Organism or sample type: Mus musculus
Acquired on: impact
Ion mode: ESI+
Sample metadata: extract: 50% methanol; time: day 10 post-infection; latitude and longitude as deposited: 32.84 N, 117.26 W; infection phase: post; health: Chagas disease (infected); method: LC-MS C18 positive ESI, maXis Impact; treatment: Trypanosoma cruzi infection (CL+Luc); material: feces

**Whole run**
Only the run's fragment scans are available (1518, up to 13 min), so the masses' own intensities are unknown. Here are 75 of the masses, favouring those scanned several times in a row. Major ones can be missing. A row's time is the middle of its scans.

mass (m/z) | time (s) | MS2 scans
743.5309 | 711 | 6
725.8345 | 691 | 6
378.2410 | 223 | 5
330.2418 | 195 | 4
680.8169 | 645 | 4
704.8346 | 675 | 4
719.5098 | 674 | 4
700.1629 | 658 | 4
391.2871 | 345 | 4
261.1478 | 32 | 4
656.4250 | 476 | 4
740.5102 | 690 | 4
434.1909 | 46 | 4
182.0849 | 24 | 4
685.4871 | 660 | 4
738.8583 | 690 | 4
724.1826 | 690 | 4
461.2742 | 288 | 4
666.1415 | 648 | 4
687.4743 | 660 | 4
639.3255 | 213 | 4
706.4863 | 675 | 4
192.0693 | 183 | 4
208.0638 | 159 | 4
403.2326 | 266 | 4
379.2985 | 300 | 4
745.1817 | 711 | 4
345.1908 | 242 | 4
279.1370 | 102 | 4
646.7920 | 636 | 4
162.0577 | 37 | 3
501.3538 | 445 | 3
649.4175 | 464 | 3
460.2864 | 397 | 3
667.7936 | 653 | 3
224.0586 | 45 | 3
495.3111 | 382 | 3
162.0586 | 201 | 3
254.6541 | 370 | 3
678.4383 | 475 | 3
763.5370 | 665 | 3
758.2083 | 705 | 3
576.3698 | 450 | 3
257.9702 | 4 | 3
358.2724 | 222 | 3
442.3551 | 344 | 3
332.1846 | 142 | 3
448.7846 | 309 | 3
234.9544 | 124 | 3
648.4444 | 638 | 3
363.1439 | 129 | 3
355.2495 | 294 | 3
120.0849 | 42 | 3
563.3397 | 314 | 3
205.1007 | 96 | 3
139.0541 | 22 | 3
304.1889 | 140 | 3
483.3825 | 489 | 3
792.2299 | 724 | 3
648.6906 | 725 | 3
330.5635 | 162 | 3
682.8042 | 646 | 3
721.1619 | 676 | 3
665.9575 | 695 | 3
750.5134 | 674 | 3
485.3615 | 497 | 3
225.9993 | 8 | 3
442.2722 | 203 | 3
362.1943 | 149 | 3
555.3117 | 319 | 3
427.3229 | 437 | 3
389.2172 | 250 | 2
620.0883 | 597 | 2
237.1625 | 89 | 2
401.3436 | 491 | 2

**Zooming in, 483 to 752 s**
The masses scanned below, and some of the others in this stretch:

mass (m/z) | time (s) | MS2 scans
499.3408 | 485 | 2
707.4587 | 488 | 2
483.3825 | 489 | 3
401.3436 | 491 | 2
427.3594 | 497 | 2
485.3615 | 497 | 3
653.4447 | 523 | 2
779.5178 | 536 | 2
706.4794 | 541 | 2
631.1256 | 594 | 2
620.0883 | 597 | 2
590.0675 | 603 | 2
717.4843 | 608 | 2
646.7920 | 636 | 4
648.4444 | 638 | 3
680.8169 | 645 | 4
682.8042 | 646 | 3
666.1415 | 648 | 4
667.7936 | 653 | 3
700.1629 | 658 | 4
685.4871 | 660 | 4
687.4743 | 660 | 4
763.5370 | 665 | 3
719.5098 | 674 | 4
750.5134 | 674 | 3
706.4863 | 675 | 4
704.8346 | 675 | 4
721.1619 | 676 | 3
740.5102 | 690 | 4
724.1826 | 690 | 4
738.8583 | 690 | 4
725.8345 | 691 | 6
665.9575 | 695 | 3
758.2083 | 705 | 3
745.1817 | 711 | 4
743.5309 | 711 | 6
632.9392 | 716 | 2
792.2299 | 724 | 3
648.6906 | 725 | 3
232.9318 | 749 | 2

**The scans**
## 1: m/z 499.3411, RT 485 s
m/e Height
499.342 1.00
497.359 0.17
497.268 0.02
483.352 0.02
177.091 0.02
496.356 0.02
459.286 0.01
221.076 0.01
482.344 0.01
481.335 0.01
Tentative composition C29H48NaO5+. This scan alone may not settle the call.

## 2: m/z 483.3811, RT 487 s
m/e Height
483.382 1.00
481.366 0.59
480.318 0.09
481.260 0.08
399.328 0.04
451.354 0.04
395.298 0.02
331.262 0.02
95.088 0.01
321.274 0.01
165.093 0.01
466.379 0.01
Tentative composition C30H52NaO3+. This scan alone may not settle the call.

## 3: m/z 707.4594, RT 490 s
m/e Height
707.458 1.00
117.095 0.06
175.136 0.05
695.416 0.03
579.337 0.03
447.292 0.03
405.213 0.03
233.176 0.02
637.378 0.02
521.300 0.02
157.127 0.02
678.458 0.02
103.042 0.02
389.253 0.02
Tentative composition C34H68NaO13+. This scan alone may not settle the call.

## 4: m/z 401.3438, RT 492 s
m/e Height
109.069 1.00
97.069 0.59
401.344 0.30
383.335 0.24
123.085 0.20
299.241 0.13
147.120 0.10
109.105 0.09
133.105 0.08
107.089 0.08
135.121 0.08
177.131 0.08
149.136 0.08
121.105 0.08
Likely formula C27H44O2 ([M+H]+, ion C27H45O2+). Much of the strong signal is not assigned to this ion.

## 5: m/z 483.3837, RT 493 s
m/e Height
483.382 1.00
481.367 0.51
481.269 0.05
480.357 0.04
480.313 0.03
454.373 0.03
Tentative composition C30H52NaO3+.

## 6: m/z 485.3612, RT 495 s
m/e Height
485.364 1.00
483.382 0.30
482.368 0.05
Composition C29H50NaO4+; not identified further. Another ion of the same compound would help confirm this.

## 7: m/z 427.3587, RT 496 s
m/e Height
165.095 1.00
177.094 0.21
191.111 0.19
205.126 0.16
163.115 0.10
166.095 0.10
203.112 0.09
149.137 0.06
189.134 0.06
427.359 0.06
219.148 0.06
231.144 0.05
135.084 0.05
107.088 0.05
Tentative composition C29H47O2+. This scan alone may not settle the call. Much of the strong signal is not assigned to this ion.

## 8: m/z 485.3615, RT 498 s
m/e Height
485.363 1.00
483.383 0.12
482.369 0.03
Composition C29H50NaO4+; not identified further. Another ion of the same compound would help confirm this.

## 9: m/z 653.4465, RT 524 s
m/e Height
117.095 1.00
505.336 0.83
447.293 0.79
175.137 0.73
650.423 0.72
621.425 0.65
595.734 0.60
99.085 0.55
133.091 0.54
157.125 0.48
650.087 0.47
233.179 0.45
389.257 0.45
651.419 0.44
Neutral losses: CH4O to 621.425.

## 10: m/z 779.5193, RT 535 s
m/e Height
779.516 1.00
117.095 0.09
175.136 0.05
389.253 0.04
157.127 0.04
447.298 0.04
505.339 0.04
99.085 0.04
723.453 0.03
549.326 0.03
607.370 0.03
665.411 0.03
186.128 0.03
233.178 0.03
Neutral losses: C4H8 to 723.453.

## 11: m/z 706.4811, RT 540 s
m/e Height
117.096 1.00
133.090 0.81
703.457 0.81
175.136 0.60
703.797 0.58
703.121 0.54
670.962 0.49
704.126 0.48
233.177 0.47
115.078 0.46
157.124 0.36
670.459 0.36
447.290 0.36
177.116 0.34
Neutral losses: 2 H2O to 670.459.

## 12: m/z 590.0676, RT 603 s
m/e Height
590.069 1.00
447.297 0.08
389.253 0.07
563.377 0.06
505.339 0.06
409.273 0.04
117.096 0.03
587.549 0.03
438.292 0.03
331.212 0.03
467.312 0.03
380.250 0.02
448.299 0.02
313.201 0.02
Reads as inorganic or metal-containing ion. This scan alone may not settle the call.

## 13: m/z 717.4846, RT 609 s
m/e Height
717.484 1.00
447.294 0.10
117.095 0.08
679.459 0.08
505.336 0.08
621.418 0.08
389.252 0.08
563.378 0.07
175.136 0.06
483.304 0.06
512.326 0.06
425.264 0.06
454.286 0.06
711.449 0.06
Tentative composition C36H70NaO12+. This spectrum alone may not be enough to confirm it.
Ranked candidates for C36H70O12 [M+Na]+:
  0.35 CCCCCCCCCCCCCCCCCC(=O)OCCOCCOCCOCCOCCOCCOCCOCCOCC(=O)O
  0.03 CCCCCCCCCC(=O)OCCOCCOCCOCCOCCOCCOCCOCCOCCOC(=O)CCCCCCC
  0.62 something else
Assigned peaks:
  m/z 717.484 precursor
  m/z 679.459 C33H68NaO12+
  m/z 621.418 C30H62NaO11+

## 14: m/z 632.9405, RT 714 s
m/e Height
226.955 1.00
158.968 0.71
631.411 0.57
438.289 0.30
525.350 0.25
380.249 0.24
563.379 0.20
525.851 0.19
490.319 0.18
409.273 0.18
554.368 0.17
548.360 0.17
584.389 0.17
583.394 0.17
Reads as inorganic or metal-containing ion. This scan alone may not settle the call.

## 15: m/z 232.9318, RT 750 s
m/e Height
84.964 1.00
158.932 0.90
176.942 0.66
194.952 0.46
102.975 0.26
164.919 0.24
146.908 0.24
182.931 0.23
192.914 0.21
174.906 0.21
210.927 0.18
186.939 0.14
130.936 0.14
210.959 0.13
Reads as inorganic or metal-containing ion.

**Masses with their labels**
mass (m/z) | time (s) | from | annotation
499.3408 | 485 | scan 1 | tentatively C29H48NaO5+
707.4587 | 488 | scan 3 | tentatively C34H68NaO13+, in a PEG-type series, so probably a contaminant
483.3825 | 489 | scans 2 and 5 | tentatively C30H52NaO3+
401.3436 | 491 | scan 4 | probably C27H44O2 [M+H]+ (the spectrum may be mixed)
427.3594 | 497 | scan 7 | tentatively C29H47O2+ (the spectrum may be mixed)
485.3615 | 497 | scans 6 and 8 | probably C29H50NaO4+
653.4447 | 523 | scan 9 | unlabelled
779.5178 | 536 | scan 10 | unlabelled
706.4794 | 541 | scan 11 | unlabelled
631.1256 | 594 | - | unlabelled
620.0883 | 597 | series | probably a PEG-type polymer or detergent, one of a series 44.026 Da apart in neutral mass
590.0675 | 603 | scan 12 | probably an inorganic or metal-containing ion
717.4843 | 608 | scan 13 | tentatively C36H70NaO12+
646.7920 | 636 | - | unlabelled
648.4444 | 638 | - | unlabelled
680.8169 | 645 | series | probably a PEG-type polymer or detergent, one of a series 44.026 Da apart in neutral mass
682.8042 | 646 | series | probably a PEG-type polymer or detergent, one of a series 44.026 Da apart in neutral mass
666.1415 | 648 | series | probably a PEG-type polymer or detergent, one of a series 44.026 Da apart in neutral mass
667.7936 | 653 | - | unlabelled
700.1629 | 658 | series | probably a PEG-type polymer or detergent, one of a series 44.026 Da apart in neutral mass
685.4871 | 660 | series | probably a PEG-type polymer or detergent, one of a series 44.026 Da apart in neutral mass
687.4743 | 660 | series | probably a PEG-type polymer or detergent, one of a series 44.026 Da apart in neutral mass
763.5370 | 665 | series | probably a PEG-type polymer or detergent, one of a series 44.026 Da apart in neutral mass
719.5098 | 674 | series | probably a PEG-type polymer or detergent, one of a series 44.026 Da apart in neutral mass
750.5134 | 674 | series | probably a PEG-type polymer or detergent, one of a series 44.026 Da apart in neutral mass
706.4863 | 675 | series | probably a PEG-type polymer or detergent, one of a series 44.026 Da apart in neutral mass
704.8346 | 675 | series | probably a PEG-type polymer or detergent, one of a series 44.026 Da apart in neutral mass
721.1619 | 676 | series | probably a PEG-type polymer or detergent, one of a series 44.026 Da apart in neutral mass
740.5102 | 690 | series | probably a PEG-type polymer or detergent, one of a series 44.026 Da apart in neutral mass
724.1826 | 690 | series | probably a PEG-type polymer or detergent, one of a series 44.026 Da apart in neutral mass
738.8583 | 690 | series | probably a PEG-type polymer or detergent, one of a series 44.026 Da apart in neutral mass
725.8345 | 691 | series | probably a PEG-type polymer or detergent, one of a series 44.026 Da apart in neutral mass
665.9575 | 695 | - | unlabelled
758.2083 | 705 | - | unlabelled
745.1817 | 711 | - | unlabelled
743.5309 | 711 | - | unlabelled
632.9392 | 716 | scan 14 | probably an inorganic or metal-containing ion
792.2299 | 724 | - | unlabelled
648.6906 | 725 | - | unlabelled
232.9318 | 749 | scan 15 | probably an inorganic or metal-containing ion